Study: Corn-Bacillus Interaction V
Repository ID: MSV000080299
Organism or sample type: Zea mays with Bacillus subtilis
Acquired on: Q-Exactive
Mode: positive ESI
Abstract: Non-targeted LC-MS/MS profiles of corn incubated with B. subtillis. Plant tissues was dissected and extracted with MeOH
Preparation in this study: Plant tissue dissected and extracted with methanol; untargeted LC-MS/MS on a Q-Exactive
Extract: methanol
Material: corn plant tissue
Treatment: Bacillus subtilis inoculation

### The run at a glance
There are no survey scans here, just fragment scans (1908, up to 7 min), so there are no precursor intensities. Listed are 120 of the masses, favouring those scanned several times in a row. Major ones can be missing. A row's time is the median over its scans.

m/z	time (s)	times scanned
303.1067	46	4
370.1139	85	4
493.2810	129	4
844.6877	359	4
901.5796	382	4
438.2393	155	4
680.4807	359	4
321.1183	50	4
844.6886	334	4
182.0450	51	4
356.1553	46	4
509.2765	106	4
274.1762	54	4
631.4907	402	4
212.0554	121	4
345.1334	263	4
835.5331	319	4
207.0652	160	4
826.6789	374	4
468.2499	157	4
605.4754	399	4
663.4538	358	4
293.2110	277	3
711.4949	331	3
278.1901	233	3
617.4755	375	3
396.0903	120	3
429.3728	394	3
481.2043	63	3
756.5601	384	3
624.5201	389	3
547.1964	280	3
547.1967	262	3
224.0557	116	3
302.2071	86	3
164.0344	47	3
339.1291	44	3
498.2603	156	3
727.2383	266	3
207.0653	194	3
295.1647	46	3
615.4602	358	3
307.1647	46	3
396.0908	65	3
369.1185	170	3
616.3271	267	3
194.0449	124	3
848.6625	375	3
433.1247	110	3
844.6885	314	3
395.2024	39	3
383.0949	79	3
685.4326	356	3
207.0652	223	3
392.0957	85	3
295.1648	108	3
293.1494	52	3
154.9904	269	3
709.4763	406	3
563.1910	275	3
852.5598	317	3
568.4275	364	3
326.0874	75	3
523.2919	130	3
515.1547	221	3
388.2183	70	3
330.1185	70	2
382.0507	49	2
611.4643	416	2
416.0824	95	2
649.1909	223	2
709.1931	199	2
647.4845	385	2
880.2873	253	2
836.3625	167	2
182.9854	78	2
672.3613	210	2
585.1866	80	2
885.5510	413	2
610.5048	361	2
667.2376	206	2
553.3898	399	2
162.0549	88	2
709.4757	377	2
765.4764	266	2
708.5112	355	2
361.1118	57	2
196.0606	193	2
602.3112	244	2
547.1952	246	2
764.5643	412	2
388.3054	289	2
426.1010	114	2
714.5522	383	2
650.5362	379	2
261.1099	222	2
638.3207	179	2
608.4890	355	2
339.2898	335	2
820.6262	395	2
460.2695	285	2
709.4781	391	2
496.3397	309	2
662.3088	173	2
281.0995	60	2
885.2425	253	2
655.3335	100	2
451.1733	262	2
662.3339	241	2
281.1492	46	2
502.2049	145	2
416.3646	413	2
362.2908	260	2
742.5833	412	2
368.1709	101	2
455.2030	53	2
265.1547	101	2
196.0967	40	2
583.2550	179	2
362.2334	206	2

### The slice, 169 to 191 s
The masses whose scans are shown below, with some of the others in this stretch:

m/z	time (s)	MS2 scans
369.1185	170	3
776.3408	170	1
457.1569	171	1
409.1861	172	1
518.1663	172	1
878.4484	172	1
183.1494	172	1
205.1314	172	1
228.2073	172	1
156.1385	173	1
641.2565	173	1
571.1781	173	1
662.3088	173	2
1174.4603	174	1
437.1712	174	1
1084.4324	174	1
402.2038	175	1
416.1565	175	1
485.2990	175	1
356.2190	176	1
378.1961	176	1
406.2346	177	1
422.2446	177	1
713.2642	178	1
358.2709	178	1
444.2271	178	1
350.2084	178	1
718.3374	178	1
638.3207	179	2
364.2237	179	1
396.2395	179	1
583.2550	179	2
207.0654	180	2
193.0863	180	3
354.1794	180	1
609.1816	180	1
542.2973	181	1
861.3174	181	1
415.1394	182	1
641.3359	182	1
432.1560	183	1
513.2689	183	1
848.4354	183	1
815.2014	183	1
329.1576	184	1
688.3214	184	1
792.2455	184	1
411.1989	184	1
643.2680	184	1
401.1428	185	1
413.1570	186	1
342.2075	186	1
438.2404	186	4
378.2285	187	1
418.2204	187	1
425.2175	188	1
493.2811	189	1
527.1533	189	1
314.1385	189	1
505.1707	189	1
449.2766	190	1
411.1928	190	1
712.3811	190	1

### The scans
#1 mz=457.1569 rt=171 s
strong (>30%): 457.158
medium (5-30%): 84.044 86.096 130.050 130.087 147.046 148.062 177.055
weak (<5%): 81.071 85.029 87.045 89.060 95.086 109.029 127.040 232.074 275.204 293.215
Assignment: Ion formula probably C21H26N2NaO8+. This ion alone may not settle the call. Confidence 0.70.
Peak assignments:
81.071 C6H9+
84.044 C4H6NO+
85.029 C4H5O2+
86.096 C5H12N+
87.045 C4H7O2+
89.060 C4H9O2+
95.086 C7H11+
109.029 C6H5O2+
130.050 C5H8NO3+
130.087 C6H12NO2+
148.062 C8H8N2O+•
177.055 C10H9O3+
232.074 C14H11NNaO+
457.158 precursor

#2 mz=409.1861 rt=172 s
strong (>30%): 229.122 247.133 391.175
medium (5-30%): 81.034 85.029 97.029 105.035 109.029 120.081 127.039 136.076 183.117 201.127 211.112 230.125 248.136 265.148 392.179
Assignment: Losses from the precursor: H2O to 391.175, C6H10O5 to 247.133, C6H12O6 to 229.122. Small ions: 127.039 C6H7O3+, 120.081 C8H10N+, 109.029 C6H5O2+, 97.029 C5H5O2+, 85.029 C4H5O2+, 81.034 C5H5O+. Commonly read as 120.081 (phenylalanine immonium), though other structures fit. No formula scored well. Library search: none.

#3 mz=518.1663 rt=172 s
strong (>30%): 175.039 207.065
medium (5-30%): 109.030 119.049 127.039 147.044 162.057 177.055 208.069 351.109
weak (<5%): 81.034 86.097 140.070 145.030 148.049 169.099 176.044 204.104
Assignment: Composition C25H28NO11+; not identified further. Confidence 0.97. Class: Organooxygen compounds.
Peak assignments:
81.034 C5H5O+
86.097 C5H12N+
119.049 C8H7O+
127.039 C6H7O3+
147.044 C9H7O2+
175.039 C10H7O3+
177.055 C10H9O3+
207.065 C11H11O4+
351.109 C17H19O8+

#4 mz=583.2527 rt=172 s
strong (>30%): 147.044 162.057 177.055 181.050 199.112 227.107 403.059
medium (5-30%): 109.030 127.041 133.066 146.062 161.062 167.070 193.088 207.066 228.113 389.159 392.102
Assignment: No formula scored well. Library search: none.

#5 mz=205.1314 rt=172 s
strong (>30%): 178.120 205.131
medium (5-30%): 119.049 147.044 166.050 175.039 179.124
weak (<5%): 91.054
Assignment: Ion formula probably C10H18N2NaO+. Confidence 0.64.
Peak assignments:
91.054 C7H7+
178.120 C9H17NNaO+ loss of HCN
205.131 precursor

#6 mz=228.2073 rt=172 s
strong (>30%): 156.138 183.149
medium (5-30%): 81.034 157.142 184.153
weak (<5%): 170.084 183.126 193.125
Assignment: Ion formula probably C12H26N3O+. This scan alone may not settle the call. Confidence 0.84.
Peak assignments:
81.034 C5H5O+
156.138 C9H18NO+ loss of C3H8N2
183.149 C10H19N2O+ loss of C2H7N

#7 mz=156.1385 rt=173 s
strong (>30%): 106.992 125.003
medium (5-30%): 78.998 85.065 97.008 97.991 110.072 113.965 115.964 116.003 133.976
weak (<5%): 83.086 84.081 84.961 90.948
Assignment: Composition C9H18NO+; not identified further. May be an in-source fragment. Much of the strong signal is not assigned to this ion.

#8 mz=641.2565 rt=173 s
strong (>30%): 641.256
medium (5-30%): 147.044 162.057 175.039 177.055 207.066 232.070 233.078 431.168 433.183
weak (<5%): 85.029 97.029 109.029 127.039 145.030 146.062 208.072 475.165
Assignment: Ion formula probably C29H41N2O14+. This ion alone may not settle the call. Confidence 0.67.
Peak assignments:
85.029 C4H5O2+
97.029 C5H5O2+
109.029 C6H5O2+
127.039 C6H7O3+
147.044 C9H7O2+
175.039 C10H7O3+
177.055 C10H9O3+
207.066 C11H11O4+
233.078 C8H13N2O6+
431.168 C18H27N2O10+
433.183 C18H29N2O10+
475.165 C27H25NO7+•
641.256 precursor

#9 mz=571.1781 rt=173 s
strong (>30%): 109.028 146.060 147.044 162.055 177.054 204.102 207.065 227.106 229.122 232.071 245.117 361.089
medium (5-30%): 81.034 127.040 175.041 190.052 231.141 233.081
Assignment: Small ions: 109.028 C6H5O2+, 81.034 C5H5O+. No formula scored well. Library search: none.

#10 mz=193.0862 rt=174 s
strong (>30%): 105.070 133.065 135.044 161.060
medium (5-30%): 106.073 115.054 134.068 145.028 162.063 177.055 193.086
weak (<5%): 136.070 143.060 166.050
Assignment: Composition C11H13O3+; not identified further. Confidence 1.00. Class: Phenols.
Peak assignments:
105.070 C8H9+ loss of C3H4O3
115.054 C9H7+ loss of C2H6O3
133.065 C9H9O+ loss of C2H4O2
135.044 C8H7O2+ loss of C3H6O
145.028 C9H5O2+
161.060 C10H9O2+ loss of CH4O
177.055 C10H9O3+ loss of CH4
193.086 precursor

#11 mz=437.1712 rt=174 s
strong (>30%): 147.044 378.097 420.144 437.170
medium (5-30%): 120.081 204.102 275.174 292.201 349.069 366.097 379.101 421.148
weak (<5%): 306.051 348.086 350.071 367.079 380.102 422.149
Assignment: Losses from the precursor: NH3 to 420.144, C3H9N to 378.097. Ranked ion formulas (unconfirmed): C24H25N2O6+, score 0.75; C22H27ClN4NaO2+, score 0.11; C16H31N4O6P2+, score 0.09. Assuming C24H25N2O6+: peaks explained: 420.144 C24H22NO6+, 378.097 C21H16NO6+, 366.097 C20H16NO6+, 349.069 C20H13O6+, 348.086 C20H14NO5+, 204.102 C12H14NO2+, 147.044 C9H7O2+, 120.081 C8H10N+. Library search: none.

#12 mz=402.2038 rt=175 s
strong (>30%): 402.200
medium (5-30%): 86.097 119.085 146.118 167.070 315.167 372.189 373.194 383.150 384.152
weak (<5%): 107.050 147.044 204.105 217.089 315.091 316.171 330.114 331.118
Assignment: Small ions: 119.085 C9H11+, 86.097 C5H12N+. Commonly read as 86.097 (leucine or isoleucine immonium), though other structures fit. No formula scored well. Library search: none.

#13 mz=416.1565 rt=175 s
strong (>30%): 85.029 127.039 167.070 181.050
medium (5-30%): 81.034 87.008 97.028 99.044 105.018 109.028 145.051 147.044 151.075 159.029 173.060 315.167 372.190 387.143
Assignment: Small ions: 127.039 C6H7O3+, 105.018 C3H5O4+, 97.028 C5H5O2+, 87.008 C3H3O3+, 85.029 C4H5O2+, 81.034 C5H5O+. Ranked ion formulas (unconfirmed): C18H26NO10+, score 0.23. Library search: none.

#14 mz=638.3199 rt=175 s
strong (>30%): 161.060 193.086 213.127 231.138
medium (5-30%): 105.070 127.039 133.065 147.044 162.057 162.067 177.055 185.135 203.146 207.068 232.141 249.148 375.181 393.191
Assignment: Small ions: 127.039 C6H7O3+, 105.070 C8H9+. No formula scored well. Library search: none.

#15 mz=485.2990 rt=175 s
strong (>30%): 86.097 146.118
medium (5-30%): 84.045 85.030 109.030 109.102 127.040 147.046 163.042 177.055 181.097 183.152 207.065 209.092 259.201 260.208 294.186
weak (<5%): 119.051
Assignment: Small ions: 109.102 C8H13+, 86.097 C5H12N+. Commonly read as 86.097 (leucine or isoleucine immonium), though other structures fit. No formula scored well. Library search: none.

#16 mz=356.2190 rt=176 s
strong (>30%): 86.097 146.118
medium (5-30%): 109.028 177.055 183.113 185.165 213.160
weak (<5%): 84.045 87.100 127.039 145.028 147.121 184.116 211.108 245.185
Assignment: Ion formula probably C17H30N3O5+. Confidence 0.61.
Chance of each structure for C17H29N3O5 [M+H]+:
6% CCC(C)C(NC(=O)C(NC(=O)C1CCC(=O)N1)C(C)C)C(=O)OC (in silico)
4% COC(=O)C(CC(C)C)NC(=O)C(NC(=O)C1CCC(=O)N1)C(C)C (in silico)
90% something else
Peak assignments:
84.045 C4H6NO+
86.097 C5H12N+
109.028 C6H5O2+
146.118 C7H16NO2+
177.055 C10H9O3+
183.113 C9H15N2O2+
185.165 C10H21N2O+
213.160 C11H21N2O2+

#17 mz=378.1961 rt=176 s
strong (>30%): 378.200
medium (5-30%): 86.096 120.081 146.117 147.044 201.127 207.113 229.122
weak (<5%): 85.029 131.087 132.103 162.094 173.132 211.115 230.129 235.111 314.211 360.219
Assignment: Small ions: 173.132 C13H17+, 120.081 C8H10N+, 86.096 C5H12N+, 85.029 C4H5O2+. Commonly read as 120.081 (phenylalanine immonium), 86.096 (leucine or isoleucine immonium), though other structures fit. No formula scored well. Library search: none.

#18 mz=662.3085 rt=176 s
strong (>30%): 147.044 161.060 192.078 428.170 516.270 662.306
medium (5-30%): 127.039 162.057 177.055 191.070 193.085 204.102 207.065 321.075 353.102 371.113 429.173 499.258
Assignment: Small ions: 127.039 C6H7O3+. Ranked ion formulas (unconfirmed): C32H50NNaO10P+, score 0.23. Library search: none.

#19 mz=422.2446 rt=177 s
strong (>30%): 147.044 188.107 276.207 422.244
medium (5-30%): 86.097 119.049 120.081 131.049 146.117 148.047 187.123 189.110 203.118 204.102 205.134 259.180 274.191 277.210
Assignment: Likely formula C25H31N3O3 ([M+H]+, ion C25H32N3O3+). Confidence 0.97.
Peak assignments:
86.097 C5H12N+
119.049 C8H7O+
120.081 C8H10N+
131.049 C9H7O+
146.117 C7H16NO2+
147.044 C9H7O2+
187.123 C12H15N2+
188.107 C12H14NO+
203.118 C12H15N2O+
204.102 C12H14NO2+
205.134 C12H17N2O+
259.180 C16H23N2O+
274.191 C16H24N3O+
276.207 C16H26N3O+
422.244 precursor

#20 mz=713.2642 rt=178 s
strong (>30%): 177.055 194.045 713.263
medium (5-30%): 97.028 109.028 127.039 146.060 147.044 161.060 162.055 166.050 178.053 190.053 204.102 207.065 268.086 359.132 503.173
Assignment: Small ions: 109.028 C6H5O2+. No formula scored well. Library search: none.

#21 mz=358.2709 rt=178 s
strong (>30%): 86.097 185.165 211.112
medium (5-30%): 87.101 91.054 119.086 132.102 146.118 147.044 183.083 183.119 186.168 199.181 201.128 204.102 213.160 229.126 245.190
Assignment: Likely formula C18H35N3O4 ([M+H]+, ion C18H36N3O4+). Confidence 0.81.
Chance of each structure for C18H35N3O4 [M+H]+:
15% Leu-Ile-Ile, CCC(C)C(NC(=O)C(NC(=O)C(N)CC(C)C)C(C)CC)C(=O)O
8% Leu-leu-leu, CC(C)CC(N)C(=O)NC(CC(C)C)C(=O)NC(CC(C)C)C(=O)O
7% Ile-Ile-Ile, CCC(C)C(N)C(=O)NC(C(=O)NC(C(=O)O)C(C)CC)C(C)CC
3% Leu-Leu-Ile, CCC(C)C(NC(=O)C(CC(C)C)NC(=O)C(N)CC(C)C)C(=O)O
3% CCC(C)C(NC(=O)C(NC(=O)C(N)CC(C)C)C(C)C)C(=O)OC (in silico)
64% something else
Peak assignments:
86.097 C5H12N+
91.054 C7H7+
119.086 C9H11+
132.102 C6H14NO2+
146.118 C7H16NO2+
147.044 C9H7O2+
185.165 C10H21N2O+
199.181 C11H23N2O+
213.160 C11H21N2O2+
245.190 C17H25O+

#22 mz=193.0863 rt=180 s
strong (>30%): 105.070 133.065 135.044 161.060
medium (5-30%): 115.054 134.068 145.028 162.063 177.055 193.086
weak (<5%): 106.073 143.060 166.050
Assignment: Composition C11H13O3+; not identified further. Confidence 1.00.
Peak assignments:
105.070 C8H9+ loss of C3H4O3
115.054 C9H7+ loss of C2H6O3
133.065 C9H9O+ loss of C2H4O2
135.044 C8H7O2+ loss of C3H6O
145.028 C9H5O2+
161.060 C10H9O2+ loss of CH4O
177.055 C10H9O3+ loss of CH4
193.086 precursor

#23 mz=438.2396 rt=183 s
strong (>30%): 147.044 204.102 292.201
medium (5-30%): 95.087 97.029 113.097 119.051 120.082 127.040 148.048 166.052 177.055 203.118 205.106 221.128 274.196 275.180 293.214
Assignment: Tentative: Dicoumaroyl Spermidine (C25H31N3O4, [M+H]+), c1(O)ccc(C=CC(=O)NCCCCNCCCNC(=O)C=Cc2ccc(O)cc2)cc1, or a close isomer.
Peak assignments:
147.044 C9H7O2+
203.118 C12H15N2O+
204.102 C12H14NO2+
221.128 C12H17N2O2+
275.180 C21H23+
292.201 C16H26N3O2+

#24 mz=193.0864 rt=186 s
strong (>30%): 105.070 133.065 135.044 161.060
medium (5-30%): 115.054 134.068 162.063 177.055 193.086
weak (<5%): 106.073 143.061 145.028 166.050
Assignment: Composition C11H13O3+; not identified further. Confidence 1.00.
Peak assignments:
105.070 C8H9+ loss of C3H4O3
115.054 C9H7+ loss of C2H6O3
133.065 C9H9O+ loss of C2H4O2
135.044 C8H7O2+ loss of C3H6O
145.028 C9H5O2+
161.060 C10H9O2+ loss of CH4O
177.055 C10H9O3+ loss of CH4
193.086 precursor

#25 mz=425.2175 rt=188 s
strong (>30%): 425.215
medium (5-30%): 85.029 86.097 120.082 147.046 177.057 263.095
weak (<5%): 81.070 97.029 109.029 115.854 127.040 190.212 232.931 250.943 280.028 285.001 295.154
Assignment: Small ions: 109.029 C6H5O2+, 97.029 C5H5O2+, 86.097 C5H12N+, 85.029 C4H5O2+, 81.070 C6H9+. Commonly read as 86.097 (leucine or isoleucine immonium), though other structures fit. No formula scored well. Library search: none.

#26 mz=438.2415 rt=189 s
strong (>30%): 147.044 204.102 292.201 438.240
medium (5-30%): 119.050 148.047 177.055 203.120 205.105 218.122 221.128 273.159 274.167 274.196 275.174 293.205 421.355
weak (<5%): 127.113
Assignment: Tentative: Dicoumaroyl Spermidine (C25H31N3O4, [M+H]+), O=C(C=Cc1ccc(O)cc1)NCCCCNCCCNC(=O)C=Cc1ccc(O)cc1, or a close isomer.
Peak assignments:
147.044 C9H7O2+
204.102 C12H14NO2+
221.128 C12H17N2O2+
275.174 C16H23N2O2+
292.201 C16H26N3O2+
438.240 precursor

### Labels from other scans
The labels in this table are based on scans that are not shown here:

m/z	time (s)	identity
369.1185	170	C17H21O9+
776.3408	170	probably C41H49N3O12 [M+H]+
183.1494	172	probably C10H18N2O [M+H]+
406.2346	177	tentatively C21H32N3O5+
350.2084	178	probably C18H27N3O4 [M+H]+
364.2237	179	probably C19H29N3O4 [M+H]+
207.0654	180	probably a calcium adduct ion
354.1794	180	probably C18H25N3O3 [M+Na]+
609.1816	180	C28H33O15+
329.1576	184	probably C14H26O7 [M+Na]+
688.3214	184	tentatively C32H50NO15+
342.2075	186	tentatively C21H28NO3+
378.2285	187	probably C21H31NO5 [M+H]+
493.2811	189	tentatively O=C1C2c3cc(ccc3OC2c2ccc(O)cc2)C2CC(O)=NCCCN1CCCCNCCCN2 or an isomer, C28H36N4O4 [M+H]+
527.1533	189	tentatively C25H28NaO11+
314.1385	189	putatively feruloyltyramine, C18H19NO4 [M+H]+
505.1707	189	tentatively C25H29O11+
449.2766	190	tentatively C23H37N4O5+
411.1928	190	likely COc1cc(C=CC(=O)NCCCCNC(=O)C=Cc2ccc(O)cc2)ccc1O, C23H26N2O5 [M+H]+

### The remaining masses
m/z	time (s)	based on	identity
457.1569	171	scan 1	tentatively C21H26N2NaO8+
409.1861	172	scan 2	unassigned
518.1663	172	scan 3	C25H28NO11+
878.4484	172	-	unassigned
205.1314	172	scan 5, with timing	probably [M+Na]+ of the molecule that gives 183.1494 (C10H18N2O)
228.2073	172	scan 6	tentatively C12H26N3O+
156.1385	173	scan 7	probably C9H18NO+ (the spectrum may be mixed)
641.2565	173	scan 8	tentatively C29H41N2O14+
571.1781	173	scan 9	unassigned
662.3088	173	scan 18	unassigned
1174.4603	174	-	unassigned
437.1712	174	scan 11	unassigned
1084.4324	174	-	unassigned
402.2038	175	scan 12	unassigned
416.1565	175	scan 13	unassigned
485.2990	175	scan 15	unassigned
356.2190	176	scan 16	tentatively C17H30N3O5+
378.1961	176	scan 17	unassigned
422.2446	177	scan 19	probably C25H31N3O3 [M+H]+
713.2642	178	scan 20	unassigned
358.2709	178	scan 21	probably C18H35N3O4 [M+H]+
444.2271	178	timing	probably [M+Na]+ of the molecule that gives 422.2446 (C25H31N3O3)
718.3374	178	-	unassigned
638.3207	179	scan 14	unassigned
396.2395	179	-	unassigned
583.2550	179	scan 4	unassigned
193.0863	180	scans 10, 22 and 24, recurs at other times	C11H13O3+ (perhaps background, or a peak's tail)
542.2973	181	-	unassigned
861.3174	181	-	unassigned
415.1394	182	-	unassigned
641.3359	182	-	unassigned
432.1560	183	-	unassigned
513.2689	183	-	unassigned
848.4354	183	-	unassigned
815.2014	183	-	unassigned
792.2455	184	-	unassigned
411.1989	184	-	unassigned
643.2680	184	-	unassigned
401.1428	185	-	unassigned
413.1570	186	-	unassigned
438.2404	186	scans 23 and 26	tentatively Dicoumaroyl Spermidine or an isomer, C25H31N3O4 [M+H]+
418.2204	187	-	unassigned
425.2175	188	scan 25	unassigned
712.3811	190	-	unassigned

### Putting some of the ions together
- At 172 s, 2 masses probably come from one molecule, C10H18N2O: 183.1494 [M+H]+ and 205.1314 [M+Na]+.
- At 177 s, 2 masses probably come from one molecule, C25H31N3O3: 422.2446 [M+H]+ and 444.2271 [M+Na]+.